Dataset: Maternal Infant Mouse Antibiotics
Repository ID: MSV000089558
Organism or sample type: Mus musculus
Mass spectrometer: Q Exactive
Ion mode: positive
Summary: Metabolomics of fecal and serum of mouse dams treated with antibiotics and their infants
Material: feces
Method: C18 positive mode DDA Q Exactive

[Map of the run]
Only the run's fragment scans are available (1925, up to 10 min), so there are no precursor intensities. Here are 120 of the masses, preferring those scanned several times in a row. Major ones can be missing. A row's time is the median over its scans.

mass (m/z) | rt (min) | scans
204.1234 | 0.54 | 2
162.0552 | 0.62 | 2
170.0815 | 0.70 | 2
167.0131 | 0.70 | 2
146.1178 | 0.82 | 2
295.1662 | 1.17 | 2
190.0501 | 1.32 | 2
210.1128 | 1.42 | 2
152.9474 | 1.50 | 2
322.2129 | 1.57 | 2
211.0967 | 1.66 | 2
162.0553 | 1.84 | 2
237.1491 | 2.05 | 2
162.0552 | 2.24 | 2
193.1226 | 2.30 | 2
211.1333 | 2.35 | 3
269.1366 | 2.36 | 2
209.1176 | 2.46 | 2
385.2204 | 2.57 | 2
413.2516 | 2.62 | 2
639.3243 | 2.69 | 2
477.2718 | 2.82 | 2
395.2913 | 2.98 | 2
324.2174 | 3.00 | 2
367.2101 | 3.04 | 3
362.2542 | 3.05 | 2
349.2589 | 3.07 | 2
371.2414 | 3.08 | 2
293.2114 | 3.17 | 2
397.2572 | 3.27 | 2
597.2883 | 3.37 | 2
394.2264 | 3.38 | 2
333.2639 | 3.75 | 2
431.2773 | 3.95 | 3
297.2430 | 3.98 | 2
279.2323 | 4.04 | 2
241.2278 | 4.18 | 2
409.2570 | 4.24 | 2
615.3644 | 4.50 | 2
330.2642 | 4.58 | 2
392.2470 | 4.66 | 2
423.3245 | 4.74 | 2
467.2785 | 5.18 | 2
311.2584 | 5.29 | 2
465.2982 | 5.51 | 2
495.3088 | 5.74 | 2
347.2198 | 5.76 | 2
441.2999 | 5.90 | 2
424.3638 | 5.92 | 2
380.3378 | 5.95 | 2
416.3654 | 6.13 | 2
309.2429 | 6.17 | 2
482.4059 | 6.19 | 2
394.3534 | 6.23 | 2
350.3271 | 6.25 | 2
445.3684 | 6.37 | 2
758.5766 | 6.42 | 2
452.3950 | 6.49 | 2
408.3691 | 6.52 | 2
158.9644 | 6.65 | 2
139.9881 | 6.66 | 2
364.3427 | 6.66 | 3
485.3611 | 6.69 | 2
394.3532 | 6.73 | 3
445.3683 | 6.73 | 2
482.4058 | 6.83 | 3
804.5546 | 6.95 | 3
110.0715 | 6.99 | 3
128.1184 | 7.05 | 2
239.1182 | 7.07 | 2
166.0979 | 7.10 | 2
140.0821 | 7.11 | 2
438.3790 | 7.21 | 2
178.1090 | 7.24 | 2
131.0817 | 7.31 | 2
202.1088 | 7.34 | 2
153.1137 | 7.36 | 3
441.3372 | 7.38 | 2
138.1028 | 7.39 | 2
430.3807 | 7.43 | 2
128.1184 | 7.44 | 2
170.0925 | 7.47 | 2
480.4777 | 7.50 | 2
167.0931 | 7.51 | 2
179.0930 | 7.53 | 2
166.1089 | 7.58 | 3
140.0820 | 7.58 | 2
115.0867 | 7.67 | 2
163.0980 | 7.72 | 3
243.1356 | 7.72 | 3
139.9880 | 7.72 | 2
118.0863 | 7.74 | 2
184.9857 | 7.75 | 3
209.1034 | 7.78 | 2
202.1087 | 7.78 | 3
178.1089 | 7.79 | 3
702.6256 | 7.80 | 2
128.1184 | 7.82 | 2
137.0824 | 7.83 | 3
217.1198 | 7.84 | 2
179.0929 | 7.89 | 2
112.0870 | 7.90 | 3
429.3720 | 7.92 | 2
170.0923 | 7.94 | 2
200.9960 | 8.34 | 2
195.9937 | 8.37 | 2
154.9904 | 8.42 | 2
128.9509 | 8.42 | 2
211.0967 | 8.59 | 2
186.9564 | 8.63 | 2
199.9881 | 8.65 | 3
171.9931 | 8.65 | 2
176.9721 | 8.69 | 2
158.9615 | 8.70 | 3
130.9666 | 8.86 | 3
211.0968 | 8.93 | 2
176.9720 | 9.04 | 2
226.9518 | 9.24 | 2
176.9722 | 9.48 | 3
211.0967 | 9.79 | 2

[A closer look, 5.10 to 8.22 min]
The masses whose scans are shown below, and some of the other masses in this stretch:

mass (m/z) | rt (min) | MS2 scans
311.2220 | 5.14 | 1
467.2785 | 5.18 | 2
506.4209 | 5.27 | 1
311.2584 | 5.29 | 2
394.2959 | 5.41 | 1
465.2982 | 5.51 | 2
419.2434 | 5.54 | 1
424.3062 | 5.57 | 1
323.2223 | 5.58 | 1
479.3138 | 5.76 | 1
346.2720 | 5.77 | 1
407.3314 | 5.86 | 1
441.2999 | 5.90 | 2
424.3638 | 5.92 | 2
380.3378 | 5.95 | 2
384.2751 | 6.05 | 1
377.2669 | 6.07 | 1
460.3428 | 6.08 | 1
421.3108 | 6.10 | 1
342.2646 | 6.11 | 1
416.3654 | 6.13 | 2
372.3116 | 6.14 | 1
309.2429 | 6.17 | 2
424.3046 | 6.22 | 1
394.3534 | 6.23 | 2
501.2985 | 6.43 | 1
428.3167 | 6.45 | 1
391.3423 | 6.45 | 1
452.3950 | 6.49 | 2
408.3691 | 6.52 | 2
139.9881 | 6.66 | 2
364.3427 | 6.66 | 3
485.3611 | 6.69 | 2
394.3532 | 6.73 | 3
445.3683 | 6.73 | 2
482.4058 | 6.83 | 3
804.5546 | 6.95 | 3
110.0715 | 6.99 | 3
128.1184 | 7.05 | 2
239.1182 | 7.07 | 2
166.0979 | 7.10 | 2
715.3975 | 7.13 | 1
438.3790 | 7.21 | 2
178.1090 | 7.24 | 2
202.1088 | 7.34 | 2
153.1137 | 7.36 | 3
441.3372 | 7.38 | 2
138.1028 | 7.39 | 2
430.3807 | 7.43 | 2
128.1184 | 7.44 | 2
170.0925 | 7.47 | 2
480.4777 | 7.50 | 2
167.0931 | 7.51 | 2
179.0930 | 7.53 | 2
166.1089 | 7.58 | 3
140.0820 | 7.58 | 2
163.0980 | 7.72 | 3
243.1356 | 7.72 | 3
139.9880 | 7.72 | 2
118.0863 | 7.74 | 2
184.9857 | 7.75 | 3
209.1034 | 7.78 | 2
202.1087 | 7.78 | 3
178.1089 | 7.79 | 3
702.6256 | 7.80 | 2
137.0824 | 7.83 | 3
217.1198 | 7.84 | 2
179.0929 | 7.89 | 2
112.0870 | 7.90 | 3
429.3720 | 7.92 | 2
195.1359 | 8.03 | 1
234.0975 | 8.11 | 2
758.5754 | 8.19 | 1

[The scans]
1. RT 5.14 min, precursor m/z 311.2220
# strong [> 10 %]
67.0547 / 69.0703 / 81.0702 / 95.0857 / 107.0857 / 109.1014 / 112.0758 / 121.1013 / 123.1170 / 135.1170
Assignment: Composition C18H31O4+; not identified further.
Assigned peaks:
67.0547 C5H7+
69.0703 C5H9+
81.0702 C6H9+
95.0857 C7H11+
107.0857 C8H11+
109.1014 C8H13+
121.1013 C9H13+
123.1170 C9H15+
135.1170 C10H15+

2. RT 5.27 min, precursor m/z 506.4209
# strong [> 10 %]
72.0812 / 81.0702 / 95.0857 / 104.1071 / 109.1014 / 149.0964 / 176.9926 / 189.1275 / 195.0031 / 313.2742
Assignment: Ion formula probably C31H56NO4+. This spectrum alone may not be enough to confirm it.
Assigned peaks:
81.0702 C6H9+
95.0857 C7H11+
109.1014 C8H13+
149.0964 C10H13O+
189.1275 C13H17O+
313.2742 C19H37O3+

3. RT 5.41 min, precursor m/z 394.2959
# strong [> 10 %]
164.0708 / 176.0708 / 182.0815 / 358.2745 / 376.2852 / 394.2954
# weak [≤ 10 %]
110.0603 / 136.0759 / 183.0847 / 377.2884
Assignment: Composition C23H40NO4+; not identified further.
Assigned peaks:
110.0603 C6H8NO+
136.0759 C8H10NO+
164.0708 C9H10NO2+
176.0708 C10H10NO2+
182.0815 C9H12NO3+
358.2745 C23H36NO2+ (loss of 2 H2O)
376.2852 C23H38NO3+ (loss of H2O)
394.2954 C23H40NO4+ precursor

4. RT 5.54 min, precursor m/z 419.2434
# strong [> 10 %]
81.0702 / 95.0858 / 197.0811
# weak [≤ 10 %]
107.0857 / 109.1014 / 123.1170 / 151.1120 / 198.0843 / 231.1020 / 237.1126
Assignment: Composition C24H35O6+; not identified further. Class: Prenol lipids.
Assigned peaks:
81.0702 C6H9+
95.0858 C7H11+
107.0857 C8H11+
109.1014 C8H13+
123.1170 C9H15+
151.1120 C10H15O+
197.0811 C10H13O4+
231.1020 C14H15O3+
237.1126 C13H17O4+

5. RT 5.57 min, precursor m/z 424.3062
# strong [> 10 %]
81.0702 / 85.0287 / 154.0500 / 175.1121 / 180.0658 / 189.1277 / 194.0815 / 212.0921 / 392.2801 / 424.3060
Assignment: C24H42NO5+; most likely C24H41NO5 as [M+H]+. No structure assigned.
Assigned peaks:
81.0702 C6H9+
85.0287 C4H5O2+
154.0500 C7H8NO3+
175.1121 C12H15O+
180.0658 C9H10NO3+
189.1277 C13H17O+
194.0815 C10H12NO3+
212.0921 C10H14NO4+
392.2801 C23H38NO4+ (loss of CH4O)
424.3060 C24H42NO5+ precursor

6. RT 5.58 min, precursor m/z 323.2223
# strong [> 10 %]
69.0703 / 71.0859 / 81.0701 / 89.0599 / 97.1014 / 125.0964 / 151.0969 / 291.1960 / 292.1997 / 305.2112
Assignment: Composition C19H31O4+; not identified further.
Assigned peaks:
69.0703 C5H9+
71.0859 C5H11+
81.0701 C6H9+
97.1014 C7H13+
125.0964 C8H13O+
151.0969 C6H15O4+
291.1960 C18H27O3+ (loss of CH4O)
305.2112 C19H29O3+ (loss of H2O)

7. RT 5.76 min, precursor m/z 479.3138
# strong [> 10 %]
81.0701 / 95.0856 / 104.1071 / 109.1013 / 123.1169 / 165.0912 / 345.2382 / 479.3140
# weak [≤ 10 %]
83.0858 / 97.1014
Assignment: Composition C29H44NaO4+; not identified further. Another ion of the same compound would help confirm this.

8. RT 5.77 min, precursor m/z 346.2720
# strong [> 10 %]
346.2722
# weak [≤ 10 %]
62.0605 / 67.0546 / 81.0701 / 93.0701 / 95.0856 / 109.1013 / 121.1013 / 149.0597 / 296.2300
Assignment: Composition C20H37NNaO2+; not identified further. Another ion of the same compound would help confirm this.
Assigned peaks:
62.0605 C2H8NO+
67.0546 C5H7+
81.0701 C6H9+
93.0701 C7H9+
95.0856 C7H11+
109.1013 C8H13+
121.1013 C9H13+
346.2722 C20H37NNaO2+ precursor

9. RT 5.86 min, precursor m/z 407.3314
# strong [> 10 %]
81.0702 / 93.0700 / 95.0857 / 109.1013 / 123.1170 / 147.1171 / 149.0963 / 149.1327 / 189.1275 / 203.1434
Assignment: Ion formula probably C29H43O+. Another ion of the same compound would help confirm this.
Assigned peaks:
81.0702 C6H9+
93.0700 C7H9+
95.0857 C7H11+
109.1013 C8H13+
123.1170 C9H15+
147.1171 C11H15+
149.0963 C10H13O+
149.1327 C11H17+
189.1275 C13H17O+
203.1434 C14H19O+

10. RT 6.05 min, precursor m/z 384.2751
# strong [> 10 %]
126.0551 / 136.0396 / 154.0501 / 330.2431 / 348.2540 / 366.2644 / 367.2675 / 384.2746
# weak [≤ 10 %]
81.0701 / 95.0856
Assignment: C21H38NO5+; most likely C21H37NO5 as [M+H]+. No structure assigned.
Assigned peaks:
81.0701 C6H9+
95.0856 C7H11+
126.0551 C6H8NO2+
136.0396 C7H6NO2+
154.0501 C7H8NO3+
330.2431 C21H32NO2+ (loss of 3 H2O)
348.2540 C21H34NO3+ (loss of 2 H2O)
366.2644 C21H36NO4+ (loss of H2O)
384.2746 C21H38NO5+ precursor

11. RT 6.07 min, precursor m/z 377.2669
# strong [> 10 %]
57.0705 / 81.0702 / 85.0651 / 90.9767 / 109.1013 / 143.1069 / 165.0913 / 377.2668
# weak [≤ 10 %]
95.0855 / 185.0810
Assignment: Composition C21H38NaO4+; not identified further. Another ion of the same compound would help confirm this.
Assigned peaks:
57.0705 C4H9+
81.0702 C6H9+
85.0651 C5H9O+
95.0855 C7H11+
109.1013 C8H13+
143.1069 C8H15O2+
165.0913 C10H13O2+
185.0810 C9H13O4+
377.2668 C21H38NaO4+ precursor

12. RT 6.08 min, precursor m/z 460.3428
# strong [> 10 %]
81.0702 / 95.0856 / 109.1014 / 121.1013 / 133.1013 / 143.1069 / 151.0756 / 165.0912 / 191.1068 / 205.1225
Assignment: Composition C28H46NO4+; not identified further. Class: Prenol lipids.
Assigned peaks:
81.0702 C6H9+
95.0856 C7H11+
109.1014 C8H13+
121.1013 C9H13+
133.1013 C10H13+
143.1069 C8H15O2+
151.0756 C9H11O2+
165.0912 C10H13O2+
191.1068 C12H15O2+
205.1225 C13H17O2+

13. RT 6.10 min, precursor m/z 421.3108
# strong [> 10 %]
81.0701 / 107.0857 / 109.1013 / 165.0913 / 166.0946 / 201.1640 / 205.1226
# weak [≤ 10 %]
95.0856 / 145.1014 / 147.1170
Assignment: Composition C29H41O2+; not identified further.
Chance of each structure:
CC(C)=CCCC(C)=CC=CC(C)=CC=CC1(C)CCc2c(C)c(O)c(C)c(C)c2O1 as [M+H]+, p=0.19
COc1cc(C)c(OC)c(CC=C(C)CC(O)C=C(C)CCC=C(C)C(O)CC=C(C)C)c1 as [M+H-2H2O]+ (in silico), p=0.08
not listed, p=0.73
Assigned peaks:
81.0701 C6H9+
95.0856 C7H11+
107.0857 C8H11+
109.1013 C8H13+
145.1014 C11H13+
147.1170 C11H15+
165.0913 C10H13O2+
201.1640 C15H21+
205.1226 C13H17O2+

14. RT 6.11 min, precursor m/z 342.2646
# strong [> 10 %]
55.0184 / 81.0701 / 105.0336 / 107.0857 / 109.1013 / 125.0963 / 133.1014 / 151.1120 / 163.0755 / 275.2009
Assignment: Tentatively the lipid FA 18:3;O2 methyl ester (C19H32O4, [M+NH4]+).
Assigned peaks:
55.0184 C3H3O+
81.0701 C6H9+
105.0336 C7H5O+
107.0857 C8H11+
109.1013 C8H13+
125.0963 C8H13O+
133.1014 C10H13+
151.1120 C10H15O+
163.0755 C10H11O2+
275.2009 C18H27O2+

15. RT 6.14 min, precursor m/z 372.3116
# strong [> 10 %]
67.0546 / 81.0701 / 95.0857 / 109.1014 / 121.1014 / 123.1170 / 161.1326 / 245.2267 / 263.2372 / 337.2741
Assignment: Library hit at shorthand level: MG 18:2 | C21H38O4 | [M+NH4]+.
Assigned peaks:
81.0701 C6H9+
95.0857 C7H11+
109.1014 C8H13+
121.1014 C9H13+
123.1170 C9H15+
161.1326 C12H17+
245.2267 C18H29+
263.2372 C18H31O+
337.2741 C21H37O3+ (loss of H2O + NH3)

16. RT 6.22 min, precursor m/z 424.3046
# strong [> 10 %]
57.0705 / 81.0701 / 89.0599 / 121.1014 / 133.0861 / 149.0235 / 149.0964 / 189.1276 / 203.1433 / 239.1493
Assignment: Ion formula probably C22H43NNaO5+. Another ion of the same compound would help confirm this.
Assigned peaks:
57.0705 C4H9+
81.0701 C6H9+
121.1014 C9H13+
149.0964 C10H13O+
189.1276 C13H17O+
203.1433 C14H19O+

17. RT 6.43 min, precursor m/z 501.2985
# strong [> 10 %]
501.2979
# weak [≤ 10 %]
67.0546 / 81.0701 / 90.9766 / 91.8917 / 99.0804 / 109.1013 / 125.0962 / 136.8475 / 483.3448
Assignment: Ion formula probably C31H42NaO4+. Another ion of the same compound would help confirm this.

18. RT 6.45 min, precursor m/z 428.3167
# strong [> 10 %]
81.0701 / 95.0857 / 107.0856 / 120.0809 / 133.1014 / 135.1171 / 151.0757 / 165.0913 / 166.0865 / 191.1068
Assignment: C27H42NO3+; most likely C27H41NO3 as [M+H]+. No structure assigned.
Assigned peaks:
81.0701 C6H9+
95.0857 C7H11+
107.0856 C8H11+
120.0809 C8H10N+
133.1014 C10H13+
135.1171 C10H15+
151.0757 C9H11O2+
165.0913 C10H13O2+
166.0865 C9H12NO2+
191.1068 C12H15O2+

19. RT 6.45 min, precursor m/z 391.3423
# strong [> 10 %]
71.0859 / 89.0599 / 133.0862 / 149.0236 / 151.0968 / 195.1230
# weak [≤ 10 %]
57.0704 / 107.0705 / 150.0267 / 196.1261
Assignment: Tentatively 2-[2-[2-(2-tetradecoxyethoxy)ethoxy]ethoxy]ethanol, CCCCCCCCCCCCCCOCCOCCOCCOCCO or a related isomer (C22H46O5, [M+H]+). Class: Organooxygen compounds.
Assigned peaks:
57.0704 C4H9+
71.0859 C5H11+
107.0705 C4H11O3+
151.0968 C6H15O4+
195.1230 C8H19O5+

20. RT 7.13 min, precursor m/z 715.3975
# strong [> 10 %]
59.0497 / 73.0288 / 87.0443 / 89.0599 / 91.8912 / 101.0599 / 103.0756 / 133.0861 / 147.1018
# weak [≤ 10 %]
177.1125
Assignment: Fragments with one fitting formula: 147.1018 C7H15O3+, 133.0861 C6H13O3+, 103.0756 C5H11O2+, 101.0599 C5H9O2+, 89.0599 C4H9O2+, 87.0443 C4H7O2+, 73.0288 C3H5O2+, 59.0497 C3H7O+. Commonly read as 133.0861 (polyethylene glycol unit), 89.0599 (polyethylene glycol unit), though other structures fit.

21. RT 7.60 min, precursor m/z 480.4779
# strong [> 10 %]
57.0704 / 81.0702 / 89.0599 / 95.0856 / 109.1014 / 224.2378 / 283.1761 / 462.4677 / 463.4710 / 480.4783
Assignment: Ion formula probably C31H62NO2+.
Assigned peaks:
57.0704 C4H9+
81.0702 C6H9+
95.0856 C7H11+
109.1014 C8H13+
224.2378 C15H30N+
462.4677 C31H60NO+ (loss of H2O)
480.4783 C31H62NO2+ precursor

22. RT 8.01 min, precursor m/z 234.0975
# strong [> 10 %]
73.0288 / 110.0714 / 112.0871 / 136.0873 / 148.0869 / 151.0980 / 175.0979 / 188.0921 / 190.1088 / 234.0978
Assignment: Composition C9H16NO6+; not identified further. A better scan would help confirm this.

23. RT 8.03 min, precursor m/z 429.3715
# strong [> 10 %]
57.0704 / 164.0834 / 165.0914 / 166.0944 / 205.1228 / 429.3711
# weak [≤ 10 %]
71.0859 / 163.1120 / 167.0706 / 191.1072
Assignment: C29H49O2+; most likely C29H48O2 as [M+H]+. No structure assigned.
Chance of each structure for C29H48O2 [M+H]+:
Cc1c(C)c2c(c(C)c1O)C=CC(C)(CCCC(C)CCCC(C)CCCC(C)C)O2, p=0.13
C=C(C)C(CCC(C)CCCC(C)C)CCC1(C)CCc2c(C)c(O)c(C)c(C)c2O1, p=0.03
not listed, p=0.84
Assigned peaks:
57.0704 C4H9+
71.0859 C5H11+
163.1120 C11H15O+
164.0834 C10H12O2+•
165.0914 C10H13O2+
191.1072 C12H15O2+
205.1228 C13H17O2+
429.3711 C29H49O2+ precursor

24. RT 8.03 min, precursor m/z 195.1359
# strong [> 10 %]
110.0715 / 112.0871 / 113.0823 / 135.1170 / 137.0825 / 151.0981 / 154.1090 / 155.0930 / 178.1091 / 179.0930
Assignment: Ion formula probably C8H15N6+.
Assigned peaks:
110.0715 C5H8N3+ (loss of C3H7N3)
112.0871 C5H10N3+ (loss of C3H5N3)
113.0823 C4H9N4+ (loss of C4H6N2)
137.0825 C6H9N4+ (loss of C2H6N2)
151.0981 C7H11N4+ (loss of CH4N2)
154.1090 C6H12N5+ (loss of C2H3N)
178.1091 C8H12N5+ (loss of NH3)

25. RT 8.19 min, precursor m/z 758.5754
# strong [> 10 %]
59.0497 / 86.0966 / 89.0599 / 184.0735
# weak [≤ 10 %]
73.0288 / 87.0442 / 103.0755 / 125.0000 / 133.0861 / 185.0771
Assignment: Fragments with one fitting formula: 133.0861 C6H13O3+, 103.0755 C5H11O2+, 89.0599 C4H9O2+, 86.0966 C5H12N+, 59.0497 C3H7O+. Commonly read as 89.0599 (polyethylene glycol unit), though other structures fit.

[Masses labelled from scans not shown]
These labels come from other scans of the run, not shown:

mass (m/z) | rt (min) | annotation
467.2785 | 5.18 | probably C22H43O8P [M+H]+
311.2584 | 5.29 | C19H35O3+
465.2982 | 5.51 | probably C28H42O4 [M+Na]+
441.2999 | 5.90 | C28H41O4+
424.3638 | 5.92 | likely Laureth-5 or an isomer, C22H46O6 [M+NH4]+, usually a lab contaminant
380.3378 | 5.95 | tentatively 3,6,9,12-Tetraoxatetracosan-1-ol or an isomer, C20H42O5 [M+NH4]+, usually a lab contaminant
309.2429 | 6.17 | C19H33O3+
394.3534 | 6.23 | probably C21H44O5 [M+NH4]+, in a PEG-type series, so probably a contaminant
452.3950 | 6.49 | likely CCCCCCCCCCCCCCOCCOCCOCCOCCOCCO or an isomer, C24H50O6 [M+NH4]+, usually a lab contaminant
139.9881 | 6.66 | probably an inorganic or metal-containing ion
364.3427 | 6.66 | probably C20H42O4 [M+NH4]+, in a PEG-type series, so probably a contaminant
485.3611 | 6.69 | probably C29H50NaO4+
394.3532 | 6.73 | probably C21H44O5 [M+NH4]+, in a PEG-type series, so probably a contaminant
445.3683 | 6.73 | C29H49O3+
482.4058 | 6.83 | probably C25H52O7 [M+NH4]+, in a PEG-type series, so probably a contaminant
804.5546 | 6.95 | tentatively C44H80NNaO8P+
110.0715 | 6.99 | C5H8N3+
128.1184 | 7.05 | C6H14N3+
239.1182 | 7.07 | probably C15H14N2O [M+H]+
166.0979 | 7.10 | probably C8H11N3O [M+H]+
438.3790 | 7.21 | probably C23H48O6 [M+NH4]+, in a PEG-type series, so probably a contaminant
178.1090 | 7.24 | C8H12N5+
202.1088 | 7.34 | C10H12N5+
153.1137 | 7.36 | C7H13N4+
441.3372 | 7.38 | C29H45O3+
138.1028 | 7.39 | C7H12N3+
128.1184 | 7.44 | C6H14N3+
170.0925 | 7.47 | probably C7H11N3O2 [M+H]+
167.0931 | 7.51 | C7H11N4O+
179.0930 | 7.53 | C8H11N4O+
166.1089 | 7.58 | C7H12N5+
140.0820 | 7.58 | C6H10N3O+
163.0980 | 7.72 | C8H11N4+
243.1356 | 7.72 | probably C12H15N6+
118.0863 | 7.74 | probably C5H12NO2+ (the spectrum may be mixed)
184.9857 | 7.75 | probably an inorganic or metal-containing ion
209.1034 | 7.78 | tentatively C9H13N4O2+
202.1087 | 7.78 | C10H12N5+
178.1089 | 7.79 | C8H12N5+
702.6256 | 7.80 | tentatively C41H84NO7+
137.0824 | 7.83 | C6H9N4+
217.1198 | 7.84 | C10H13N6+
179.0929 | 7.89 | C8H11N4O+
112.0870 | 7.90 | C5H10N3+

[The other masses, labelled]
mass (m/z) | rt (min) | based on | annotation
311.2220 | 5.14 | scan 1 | C18H31O4+
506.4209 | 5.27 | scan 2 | tentatively C31H56NO4+
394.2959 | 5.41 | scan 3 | C23H40NO4+
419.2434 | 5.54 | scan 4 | C24H35O6+
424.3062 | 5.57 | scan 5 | probably C24H41NO5 [M+H]+
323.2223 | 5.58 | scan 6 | C19H31O4+
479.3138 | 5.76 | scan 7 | probably C29H44NaO4+
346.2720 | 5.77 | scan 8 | probably C20H37NNaO2+
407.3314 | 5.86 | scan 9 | tentatively C29H43O+
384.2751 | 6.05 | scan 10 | probably C21H37NO5 [M+H]+
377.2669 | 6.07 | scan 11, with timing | probably [M+Na]+ of the molecule that gives 372.3116 (putatively MG 18:2)
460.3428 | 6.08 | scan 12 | C28H46NO4+
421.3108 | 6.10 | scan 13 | C29H41O2+
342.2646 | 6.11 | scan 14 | tentatively FA 18:3;O2 methyl ester, C19H32O4 [M+NH4]+
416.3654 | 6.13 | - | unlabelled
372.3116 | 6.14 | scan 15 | putatively MG 18:2, C21H38O4 [M+NH4]+
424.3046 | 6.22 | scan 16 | tentatively C22H43NNaO5+
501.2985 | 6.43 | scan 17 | tentatively C31H42NaO4+
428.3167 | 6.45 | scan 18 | probably C27H41NO3 [M+H]+
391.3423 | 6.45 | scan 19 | tentatively 2-[2-[2-(2-tetradecoxyethoxy)ethoxy]ethoxy]ethanol or an isomer, C22H46O5 [M+H]+, usually a lab contaminant
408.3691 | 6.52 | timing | probably [M+NH4]+ of the molecule that gives 391.3423 (C22H46O5), usually a lab contaminant
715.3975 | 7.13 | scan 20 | unlabelled
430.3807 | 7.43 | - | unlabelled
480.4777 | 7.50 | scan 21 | tentatively C31H62NO2+
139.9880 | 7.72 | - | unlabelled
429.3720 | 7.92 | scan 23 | probably C29H48O2 [M+H]+
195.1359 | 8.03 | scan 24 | tentatively C8H15N6+
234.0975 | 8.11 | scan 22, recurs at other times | probably C9H16NO6+ (perhaps background, or a peak's tail)
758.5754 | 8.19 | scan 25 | unlabelled

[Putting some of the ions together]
- At 6.14 min, 2 masses probably come from one molecule, putatively MG 18:2 (C21H38O4): 372.3116 [M+NH4]+ and 377.2669 [M+Na]+.
- At 6.45 min, 2 masses probably come from one molecule, tentatively 2-[2-[2-(2-tetradecoxyethoxy)ethoxy]ethoxy]ethanol or an isomer (C22H46O5), usually a lab contaminant: 391.3423 [M+H]+ and 408.3691 [M+NH4]+.